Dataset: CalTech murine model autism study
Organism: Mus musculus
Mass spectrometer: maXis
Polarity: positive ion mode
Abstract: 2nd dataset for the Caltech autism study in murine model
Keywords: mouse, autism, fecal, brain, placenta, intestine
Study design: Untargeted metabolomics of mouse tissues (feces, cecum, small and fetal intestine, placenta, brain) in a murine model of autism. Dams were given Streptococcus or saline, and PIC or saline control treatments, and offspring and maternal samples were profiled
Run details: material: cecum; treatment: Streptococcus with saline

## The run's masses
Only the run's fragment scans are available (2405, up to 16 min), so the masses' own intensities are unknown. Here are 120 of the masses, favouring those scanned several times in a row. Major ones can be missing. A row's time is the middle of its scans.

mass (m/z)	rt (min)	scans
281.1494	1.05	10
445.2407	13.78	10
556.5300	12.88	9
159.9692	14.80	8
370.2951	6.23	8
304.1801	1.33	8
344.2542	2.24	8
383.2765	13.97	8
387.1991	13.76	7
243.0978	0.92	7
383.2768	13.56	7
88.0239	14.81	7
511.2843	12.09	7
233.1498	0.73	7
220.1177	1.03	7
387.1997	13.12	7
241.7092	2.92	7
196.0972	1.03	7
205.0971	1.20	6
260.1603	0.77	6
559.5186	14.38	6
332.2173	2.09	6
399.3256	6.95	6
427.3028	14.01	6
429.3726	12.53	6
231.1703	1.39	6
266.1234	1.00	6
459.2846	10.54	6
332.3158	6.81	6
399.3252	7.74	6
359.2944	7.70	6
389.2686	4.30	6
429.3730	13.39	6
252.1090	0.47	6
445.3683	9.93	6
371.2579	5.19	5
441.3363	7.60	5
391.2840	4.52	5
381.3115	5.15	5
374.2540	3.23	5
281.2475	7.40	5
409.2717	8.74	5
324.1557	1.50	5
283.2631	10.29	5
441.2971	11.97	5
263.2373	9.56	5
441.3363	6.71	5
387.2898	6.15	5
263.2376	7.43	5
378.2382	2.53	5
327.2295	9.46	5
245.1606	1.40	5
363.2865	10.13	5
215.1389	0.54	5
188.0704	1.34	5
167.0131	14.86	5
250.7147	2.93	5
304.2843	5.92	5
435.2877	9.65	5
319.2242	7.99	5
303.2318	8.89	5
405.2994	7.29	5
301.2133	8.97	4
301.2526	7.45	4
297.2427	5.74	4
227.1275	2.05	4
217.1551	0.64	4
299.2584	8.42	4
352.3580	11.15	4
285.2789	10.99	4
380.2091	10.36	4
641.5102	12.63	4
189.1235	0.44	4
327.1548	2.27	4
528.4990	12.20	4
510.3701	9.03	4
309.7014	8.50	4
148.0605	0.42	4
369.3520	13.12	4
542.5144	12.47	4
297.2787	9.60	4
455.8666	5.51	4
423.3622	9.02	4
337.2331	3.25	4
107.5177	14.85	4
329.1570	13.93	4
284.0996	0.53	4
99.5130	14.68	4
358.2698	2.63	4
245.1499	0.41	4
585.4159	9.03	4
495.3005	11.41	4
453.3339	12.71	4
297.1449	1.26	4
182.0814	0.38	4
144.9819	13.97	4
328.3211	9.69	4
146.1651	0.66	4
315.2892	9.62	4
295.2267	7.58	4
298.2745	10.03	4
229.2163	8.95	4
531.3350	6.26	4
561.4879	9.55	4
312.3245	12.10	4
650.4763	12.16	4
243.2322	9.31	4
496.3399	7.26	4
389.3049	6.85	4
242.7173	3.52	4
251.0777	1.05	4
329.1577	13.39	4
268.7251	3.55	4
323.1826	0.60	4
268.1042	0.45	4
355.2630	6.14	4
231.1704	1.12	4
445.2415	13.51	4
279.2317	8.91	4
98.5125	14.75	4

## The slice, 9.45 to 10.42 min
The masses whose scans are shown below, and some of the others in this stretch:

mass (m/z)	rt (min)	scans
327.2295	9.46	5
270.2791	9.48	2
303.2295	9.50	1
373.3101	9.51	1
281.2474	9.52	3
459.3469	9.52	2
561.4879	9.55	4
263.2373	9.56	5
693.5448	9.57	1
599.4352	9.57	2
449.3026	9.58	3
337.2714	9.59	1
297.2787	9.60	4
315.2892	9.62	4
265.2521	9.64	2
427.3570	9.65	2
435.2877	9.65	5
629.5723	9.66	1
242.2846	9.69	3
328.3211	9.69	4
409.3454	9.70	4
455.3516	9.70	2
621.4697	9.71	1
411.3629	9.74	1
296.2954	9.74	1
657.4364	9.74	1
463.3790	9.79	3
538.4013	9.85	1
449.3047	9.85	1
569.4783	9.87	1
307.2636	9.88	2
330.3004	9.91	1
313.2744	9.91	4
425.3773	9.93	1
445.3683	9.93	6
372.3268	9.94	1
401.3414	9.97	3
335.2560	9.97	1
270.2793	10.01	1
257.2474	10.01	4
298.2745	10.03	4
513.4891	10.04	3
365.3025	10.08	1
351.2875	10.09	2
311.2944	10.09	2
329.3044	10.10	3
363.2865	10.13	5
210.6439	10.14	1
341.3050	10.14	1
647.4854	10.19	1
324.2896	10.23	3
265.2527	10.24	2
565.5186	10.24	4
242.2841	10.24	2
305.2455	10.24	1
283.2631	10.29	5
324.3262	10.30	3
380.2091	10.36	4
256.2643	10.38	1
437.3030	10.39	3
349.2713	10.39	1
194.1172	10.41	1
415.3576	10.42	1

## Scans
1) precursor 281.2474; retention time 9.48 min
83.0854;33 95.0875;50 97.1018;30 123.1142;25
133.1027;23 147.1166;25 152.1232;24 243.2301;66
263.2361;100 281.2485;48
Composition C18H33O2+; not identified further. Much of the strong signal is not assigned to this ion.

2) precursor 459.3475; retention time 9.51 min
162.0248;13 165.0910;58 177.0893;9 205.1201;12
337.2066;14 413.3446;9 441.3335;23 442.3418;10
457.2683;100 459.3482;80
Best ion formula, uncertain: C29H47O4+. This scan alone may not settle the call.

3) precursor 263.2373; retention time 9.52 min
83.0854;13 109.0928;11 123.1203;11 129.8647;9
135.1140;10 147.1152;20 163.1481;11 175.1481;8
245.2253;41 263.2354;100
Small ions: 163.1481 C12H19+, 83.0854 C6H11+.

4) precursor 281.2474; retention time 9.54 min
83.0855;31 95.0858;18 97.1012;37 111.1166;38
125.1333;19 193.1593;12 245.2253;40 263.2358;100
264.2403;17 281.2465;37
Likely formula C18H32O2 ([M+H]+, ion C18H33O2+). Likely class: Fatty Acyls.
Fragment ions:
281.2465 = C18H33O2+ precursor
263.2358 = C18H31O+ (loss of H2O)
193.1593 = C13H21O+ (loss of C5H12O)
125.1333 = C9H17+ (loss of C9H16O2)
111.1166 = C8H15+ (loss of C10H18O2)
97.1012 = C7H13+ (loss of C11H20O2)
95.0858 = C7H11+ (loss of C11H22O2)
83.0855 = C6H11+ (loss of C12H22O2)

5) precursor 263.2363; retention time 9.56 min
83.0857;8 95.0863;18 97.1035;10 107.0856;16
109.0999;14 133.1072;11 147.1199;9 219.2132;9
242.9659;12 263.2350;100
Small ions: 107.0856 C8H11+, 95.0863 C7H11+, 83.0857 C6H11+.

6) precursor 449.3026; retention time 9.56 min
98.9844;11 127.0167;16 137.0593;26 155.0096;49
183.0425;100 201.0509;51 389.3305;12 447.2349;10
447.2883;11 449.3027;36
Best ion formula, uncertain: C23H46O6P+. Another ion of the same compound would help confirm this.
Fragment ions:
449.3027 = C23H46O6P+ precursor
183.0425 = C5H12O5P+
155.0096 = C3H8O5P+
137.0593 = C8H9O2+
98.9844 = H4O4P+

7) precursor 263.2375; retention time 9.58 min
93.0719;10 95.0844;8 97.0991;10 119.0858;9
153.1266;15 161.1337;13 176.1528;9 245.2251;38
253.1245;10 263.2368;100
Best ion formula, uncertain: C18H31O+. Possibly formed in the source.

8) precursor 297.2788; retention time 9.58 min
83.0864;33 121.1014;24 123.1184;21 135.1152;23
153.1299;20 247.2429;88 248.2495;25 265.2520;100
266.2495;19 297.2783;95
Likely the lipid FA 18:1 methyl ester (C19H36O2, [M+H]+).
Fragment ions:
297.2783 = C19H37O2+ precursor
265.2520 = C18H33O+ (loss of CH4O)
247.2429 = C18H31+
121.1014 = C9H13+
83.0864 = C6H11+

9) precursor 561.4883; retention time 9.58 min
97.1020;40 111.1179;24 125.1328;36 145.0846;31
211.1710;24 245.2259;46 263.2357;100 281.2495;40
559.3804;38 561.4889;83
Comes out with scan 4, and together they fit one molecule, C18H32O2, as [M+H]+ there and [2M+H]+ here. The ion is then C36H65O4+.

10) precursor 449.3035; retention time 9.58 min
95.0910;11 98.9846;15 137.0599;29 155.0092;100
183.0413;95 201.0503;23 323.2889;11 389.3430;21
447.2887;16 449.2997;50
Unassigned.

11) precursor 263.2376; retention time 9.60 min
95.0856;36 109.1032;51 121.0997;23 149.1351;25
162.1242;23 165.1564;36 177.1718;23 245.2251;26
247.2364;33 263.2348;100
Small ions: 95.0856 C7H11+.

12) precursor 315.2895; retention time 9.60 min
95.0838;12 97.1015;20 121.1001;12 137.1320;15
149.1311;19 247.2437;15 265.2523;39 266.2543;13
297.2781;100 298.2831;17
Composition C19H39O3+; not identified further. This scan alone may not settle the call.
Ranked candidates for C19H38O3 [M+H]+:
methyl 8-hydroxyoctadecanoate, CCCCCCCCCCC(O)CCCCCCC(=O)OC: 4%
methyl 3-hydroxyoctadecanoate, CCCCCCCCCCCCCCCC(O)CC(=O)OC: 3%
methyl 18-hydroxyoctadecanoate, COC(=O)CCCCCCCCCCCCCCCCCO: 3%
Methyl 12-hydroxyoctadecanoate, CCCCCCC(O)CCCCCCCCCCC(=O)OC: 3%
other: 87%
Fragment ions:
297.2781 = C19H37O2+ (loss of H2O)
265.2523 = C18H33O+
137.1320 = C10H17+
97.1015 = C7H13+

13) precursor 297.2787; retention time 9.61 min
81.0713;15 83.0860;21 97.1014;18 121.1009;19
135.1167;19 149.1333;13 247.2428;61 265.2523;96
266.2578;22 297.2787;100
Likely formula C19H36O2 ([M+H]+, ion C19H37O2+).
Fragment ions:
297.2787 = C19H37O2+ precursor
265.2523 = C18H33O+ (loss of CH4O)
247.2428 = C18H31+
149.1333 = C11H17+
135.1167 = C10H15+
121.1009 = C9H13+
97.1014 = C7H13+
83.0860 = C6H11+

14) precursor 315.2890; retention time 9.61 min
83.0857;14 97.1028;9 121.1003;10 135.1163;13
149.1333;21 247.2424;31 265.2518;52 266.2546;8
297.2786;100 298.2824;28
Likely formula C19H38O3 ([M+H]+, ion C19H39O3+).
Ranked candidates for C19H38O3 [M+H]+:
methyl 10-hydroxyoctadecanoate, CCCCCCCCC(O)CCCCCCCCC(=O)OC: 15%
methyl 11-hydroxyoctadecanoate, CCCCCCCC(O)CCCCCCCCCC(=O)OC: 11%
Methyl 12-hydroxyoctadecanoate, CCCCCCC(O)CCCCCCCCCCC(=O)OC: 9%
methyl 13-hydroxyoctadecanoate, CCCCCC(O)CCCCCCCCCCCC(=O)OC: 9%
methyl (9R)-9-hydroxyoctadecanoate, CCCCCCCCCC(O)CCCCCCCC(=O)OC: 9%
other: 47%
Fragment ions:
297.2786 = C19H37O2+ (loss of H2O)
265.2518 = C18H33O+
247.2424 = C18H31+
149.1333 = C11H17+
135.1163 = C10H15+
83.0857 = C6H11+

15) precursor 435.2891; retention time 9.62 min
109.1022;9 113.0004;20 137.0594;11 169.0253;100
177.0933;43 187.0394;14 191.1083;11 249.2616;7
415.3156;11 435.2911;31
Best ion formula, uncertain: C22H44O6P+. This scan alone may not settle the call.
Fragment ions:
435.2911 = C22H44O6P+ precursor
169.0253 = C4H10O5P+
137.0594 = C8H9O2+
113.0004 = CH6O4P+
109.1022 = C8H13+

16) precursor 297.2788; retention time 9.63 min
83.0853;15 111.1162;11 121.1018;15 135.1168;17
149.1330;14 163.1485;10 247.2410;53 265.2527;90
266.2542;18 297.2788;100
Comes out with scan 14, and the two masses fit one molecule, C19H38O3, as [M+H]+ there and [M+H-H2O]+ here. The ion is then C19H37O2+.
Fragment ions:
297.2788 = C19H37O2+ precursor
265.2527 = C18H33O+ (loss of CH4O)
163.1485 = C12H19+
149.1330 = C11H17+
135.1168 = C10H15+
121.1018 = C9H13+
111.1162 = C8H15+ (loss of C11H22O2)
83.0853 = C6H11+

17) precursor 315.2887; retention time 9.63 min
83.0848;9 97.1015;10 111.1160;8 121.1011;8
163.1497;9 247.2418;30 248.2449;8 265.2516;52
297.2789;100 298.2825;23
Likely formula C19H38O3 ([M+H]+, ion C19H39O3+).
Ranked candidates for C19H38O3 [M+H]+:
methyl 10-hydroxyoctadecanoate, CCCCCCCCC(O)CCCCCCCCC(=O)OC: 15%
methyl 11-hydroxyoctadecanoate, CCCCCCCC(O)CCCCCCCCCC(=O)OC: 11%
Methyl 12-hydroxyoctadecanoate, CCCCCCC(O)CCCCCCCCCCC(=O)OC: 9%
methyl 13-hydroxyoctadecanoate, CCCCCC(O)CCCCCCCCCCCC(=O)OC: 9%
methyl (9R)-9-hydroxyoctadecanoate, CCCCCCCCCC(O)CCCCCCCC(=O)OC: 9%
other: 47%
Fragment ions:
297.2789 = C19H37O2+ (loss of H2O)
265.2516 = C18H33O+
247.2418 = C18H31+
121.1011 = C9H13+
111.1160 = C8H15+
97.1015 = C7H13+
83.0848 = C6H11+

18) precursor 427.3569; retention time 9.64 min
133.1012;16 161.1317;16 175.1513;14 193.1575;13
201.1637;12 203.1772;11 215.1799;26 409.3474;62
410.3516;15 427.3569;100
Composition C29H47O2+; not identified further.
Ranked candidates for C29H46O2 [M+H]+:
CC1(C)CCC2(O)CCC3(C)C(=CCC4C5(C)CCC(=O)C(C)(C)C5CCC43C)C2C1: 13%
CC1C(O)CCC2(C)C1CCC1(C)C2CC=C2C3CC(C)(C)CCC3(C=O)CCC21C: 11%
C=C(C)C1CCC2(C)C1CCC1(C)C2CCC2C3(C)CCC(O)C(=C)C3C(O)CC21C: 7%
other: 69%
Fragment ions:
427.3569 = C29H47O2+ precursor
409.3474 = C29H45O+ (loss of H2O)
215.1799 = C16H23+
201.1637 = C15H21+
161.1317 = C12H17+
133.1012 = C10H13+

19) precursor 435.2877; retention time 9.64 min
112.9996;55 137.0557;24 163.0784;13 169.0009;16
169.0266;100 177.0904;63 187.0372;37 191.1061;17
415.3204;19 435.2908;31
Likely formula C22H43O6P ([M+H]+, ion C22H44O6P+). This scan alone may not settle the call.
Ranked candidates for C22H43O6P [M+H]+:
CCCCCCCCC=CCCCCCCC=COCC(O)COP(=O)(O)OC (in silico): 12%
other: 88%
Fragment ions:
435.2908 = C22H44O6P+ precursor
191.1061 = C12H15O2+
187.0372 = C4H12O6P+
177.0904 = C11H13O2+
169.0266 = C4H10O5P+
112.9996 = CH6O4P+

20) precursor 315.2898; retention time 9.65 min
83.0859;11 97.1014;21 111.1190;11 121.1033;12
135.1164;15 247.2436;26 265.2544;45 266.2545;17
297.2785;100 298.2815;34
Composition C19H39O3+; not identified further. This scan alone may not settle the call.
Ranked candidates for C19H38O3 [M+H]+:
methyl 8-hydroxyoctadecanoate, CCCCCCCCCCC(O)CCCCCCC(=O)OC: 4%
methyl 3-hydroxyoctadecanoate, CCCCCCCCCCCCCCCC(O)CC(=O)OC: 3%
methyl 18-hydroxyoctadecanoate, COC(=O)CCCCCCCCCCCCCCCCCO: 3%
Methyl 12-hydroxyoctadecanoate, CCCCCCC(O)CCCCCCCCCCC(=O)OC: 3%
other: 87%
Fragment ions:
297.2785 = C19H37O2+ (loss of H2O)
135.1164 = C10H15+
97.1014 = C7H13+
83.0859 = C6H11+

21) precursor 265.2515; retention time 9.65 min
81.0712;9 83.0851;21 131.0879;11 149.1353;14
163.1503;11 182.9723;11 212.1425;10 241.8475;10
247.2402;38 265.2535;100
Best ion formula, uncertain: C18H33O+.

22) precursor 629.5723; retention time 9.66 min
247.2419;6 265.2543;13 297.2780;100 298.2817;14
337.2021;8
Comes out with scan 14, and the two masses fit one molecule, C19H38O3, as [M+H]+ there and [2M+H]+ here. Going by this scan only: Candidate ion formulas, none certain: C38H77O6+ 0.45.

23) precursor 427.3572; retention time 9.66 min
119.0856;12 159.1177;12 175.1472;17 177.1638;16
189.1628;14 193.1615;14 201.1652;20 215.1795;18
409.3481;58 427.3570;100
Likely formula C29H46O2 ([M+H]+, ion C29H47O2+).
Fragment ions:
427.3570 = C29H47O2+ precursor
409.3481 = C29H45O+ (loss of H2O)
215.1795 = C16H23+
177.1638 = C13H21+
159.1177 = C12H15+
119.0856 = C9H11+

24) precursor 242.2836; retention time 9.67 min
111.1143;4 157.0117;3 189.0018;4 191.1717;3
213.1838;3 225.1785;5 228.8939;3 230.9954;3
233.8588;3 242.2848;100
Best ion formula, uncertain: C16H36N+.

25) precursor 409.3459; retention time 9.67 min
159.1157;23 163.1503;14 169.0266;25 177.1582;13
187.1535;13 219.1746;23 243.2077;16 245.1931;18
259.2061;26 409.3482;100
Best ion formula, uncertain: C29H45O+.

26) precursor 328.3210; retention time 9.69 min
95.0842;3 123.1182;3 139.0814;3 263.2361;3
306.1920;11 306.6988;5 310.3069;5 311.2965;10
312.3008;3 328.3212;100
Composition C20H42NO2+; not identified further.

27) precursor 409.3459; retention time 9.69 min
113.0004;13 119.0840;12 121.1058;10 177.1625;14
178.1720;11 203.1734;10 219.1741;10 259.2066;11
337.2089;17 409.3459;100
Best ion formula, uncertain: C29H45O+. This scan alone may not settle the call.

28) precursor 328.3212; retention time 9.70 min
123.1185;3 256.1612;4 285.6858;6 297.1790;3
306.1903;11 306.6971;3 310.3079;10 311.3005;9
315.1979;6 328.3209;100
Best ion formula, uncertain: C20H42NO2+.

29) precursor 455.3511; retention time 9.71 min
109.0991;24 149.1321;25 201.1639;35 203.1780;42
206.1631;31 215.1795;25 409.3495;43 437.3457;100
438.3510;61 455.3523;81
Composition C30H47O3+; not identified further.

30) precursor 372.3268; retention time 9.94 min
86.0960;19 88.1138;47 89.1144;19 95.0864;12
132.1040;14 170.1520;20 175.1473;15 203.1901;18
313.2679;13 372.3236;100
Small ions: 95.0864 C7H11+, 86.0960 C5H12N+. Commonly read as 86.0960 (leucine or isoleucine immonium), though other structures fit.

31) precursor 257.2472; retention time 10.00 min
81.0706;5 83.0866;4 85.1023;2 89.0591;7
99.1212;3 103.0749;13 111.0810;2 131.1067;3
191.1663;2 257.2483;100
Composition C16H33O2+; not identified further. Possibly formed in the source.
Fragment ions:
257.2483 = C16H33O2+ precursor
131.1067 = C7H15O2+ (loss of C9H18)
111.0810 = C7H11O+
103.0749 = C5H11O2+ (loss of C11H22)
81.0706 = C6H9+

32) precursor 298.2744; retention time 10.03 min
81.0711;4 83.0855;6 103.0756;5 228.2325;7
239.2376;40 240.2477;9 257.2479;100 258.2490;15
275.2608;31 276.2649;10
Composition C18H36NO2+; not identified further.
Fragment ions:
257.2479 = C16H33O2+ (loss of C2H3N)
239.2376 = C16H31O+ (loss of C2H5NO)
228.2325 = C14H30NO+ (loss of C4H6O)
103.0756 = C5H11O2+ (loss of C13H25N)
83.0855 = C6H11+

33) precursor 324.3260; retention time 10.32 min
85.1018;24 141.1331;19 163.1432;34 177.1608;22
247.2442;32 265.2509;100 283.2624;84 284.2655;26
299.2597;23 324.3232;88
Small ions: 85.1018 C6H13+.

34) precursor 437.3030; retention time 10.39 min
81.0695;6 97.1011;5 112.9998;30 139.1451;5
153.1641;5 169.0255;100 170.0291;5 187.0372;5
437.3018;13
Candidate ion formulas, none certain: C22H46O6P+ 0.49. Small ions: 97.1011 C7H13+, 81.0695 C6H9+.

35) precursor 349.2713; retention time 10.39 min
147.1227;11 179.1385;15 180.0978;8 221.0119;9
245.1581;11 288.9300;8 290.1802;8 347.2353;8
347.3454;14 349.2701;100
Best ion formula, uncertain: C20H38NaO3+. Another ion of the same compound would help confirm this.

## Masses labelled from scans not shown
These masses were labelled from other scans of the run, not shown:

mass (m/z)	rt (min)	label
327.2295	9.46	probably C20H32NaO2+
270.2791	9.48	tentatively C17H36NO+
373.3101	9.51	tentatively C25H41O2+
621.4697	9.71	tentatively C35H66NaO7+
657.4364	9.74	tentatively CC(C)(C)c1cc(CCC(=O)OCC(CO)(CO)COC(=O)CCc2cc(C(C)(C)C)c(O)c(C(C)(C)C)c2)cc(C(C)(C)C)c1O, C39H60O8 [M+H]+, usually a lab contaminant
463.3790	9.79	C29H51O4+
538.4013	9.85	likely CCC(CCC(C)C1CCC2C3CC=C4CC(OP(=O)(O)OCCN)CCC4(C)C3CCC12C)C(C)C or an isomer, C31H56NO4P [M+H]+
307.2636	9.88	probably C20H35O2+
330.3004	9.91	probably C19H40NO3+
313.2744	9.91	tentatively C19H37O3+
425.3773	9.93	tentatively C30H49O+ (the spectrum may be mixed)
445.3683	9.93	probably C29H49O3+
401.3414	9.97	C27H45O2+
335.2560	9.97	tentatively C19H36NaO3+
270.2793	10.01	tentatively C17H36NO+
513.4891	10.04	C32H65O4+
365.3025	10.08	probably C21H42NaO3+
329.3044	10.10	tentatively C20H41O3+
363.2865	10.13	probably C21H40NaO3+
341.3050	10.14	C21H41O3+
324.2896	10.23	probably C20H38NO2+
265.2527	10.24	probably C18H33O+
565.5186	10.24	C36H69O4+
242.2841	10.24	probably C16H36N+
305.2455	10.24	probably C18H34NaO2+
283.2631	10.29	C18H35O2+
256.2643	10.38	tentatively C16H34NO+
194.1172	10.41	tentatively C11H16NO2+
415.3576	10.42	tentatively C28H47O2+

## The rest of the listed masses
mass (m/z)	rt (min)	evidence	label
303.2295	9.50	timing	probably [M+Na]+ of the molecule that gives 281.2474 (C18H32O2)
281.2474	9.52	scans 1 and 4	probably C18H32O2 [M+H]+
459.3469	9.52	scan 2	tentatively C29H47O4+
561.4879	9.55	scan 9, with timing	probably [2M+H]+ of the molecule that gives 281.2474 (C18H32O2)
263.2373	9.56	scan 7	tentatively C18H31O+
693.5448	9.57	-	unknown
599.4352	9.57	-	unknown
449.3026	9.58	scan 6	tentatively C23H46O6P+
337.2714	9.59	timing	probably [M+Na]+ of the molecule that gives 315.2892 (C19H38O3)
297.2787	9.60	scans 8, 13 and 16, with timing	likely FA 18:1 methyl ester, C19H36O2 [M+H]+, though it may just be [M+H-H2O]+ of the molecule that gives 315.2892 (C19H38O3)
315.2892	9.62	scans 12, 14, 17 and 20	probably C19H38O3 [M+H]+
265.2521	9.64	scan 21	tentatively C18H33O+
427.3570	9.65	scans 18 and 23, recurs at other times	probably C29H46O2 [M+H]+ (perhaps background, or a peak's tail)
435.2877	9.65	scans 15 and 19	probably C22H43O6P [M+H]+
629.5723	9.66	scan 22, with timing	probably [2M+H]+ of the molecule that gives 315.2892 (C19H38O3)
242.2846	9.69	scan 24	tentatively C16H36N+
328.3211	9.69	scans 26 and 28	probably C20H42NO2+
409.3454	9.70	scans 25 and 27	tentatively C29H45O+
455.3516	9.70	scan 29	probably C30H47O3+
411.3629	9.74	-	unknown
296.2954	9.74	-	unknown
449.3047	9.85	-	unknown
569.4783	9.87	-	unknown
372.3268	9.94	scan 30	unknown
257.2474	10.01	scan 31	C16H33O2+
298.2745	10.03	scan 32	C18H36NO2+
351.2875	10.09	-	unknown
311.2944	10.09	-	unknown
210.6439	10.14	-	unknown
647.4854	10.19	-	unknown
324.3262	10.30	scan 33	unknown
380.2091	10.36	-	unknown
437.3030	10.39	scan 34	unknown
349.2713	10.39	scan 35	tentatively C20H38NaO3+

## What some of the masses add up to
- At 9.52 min, 3 masses probably come from one molecule, C18H32O2: 281.2474 [M+H]+, 303.2295 [M+Na]+ and 561.4879 [2M+H]+.
- At 9.62 min, 3 masses probably come from one molecule, C19H38O3: 315.2892 [M+H]+, 337.2714 [M+Na]+ and 629.5723 [2M+H]+.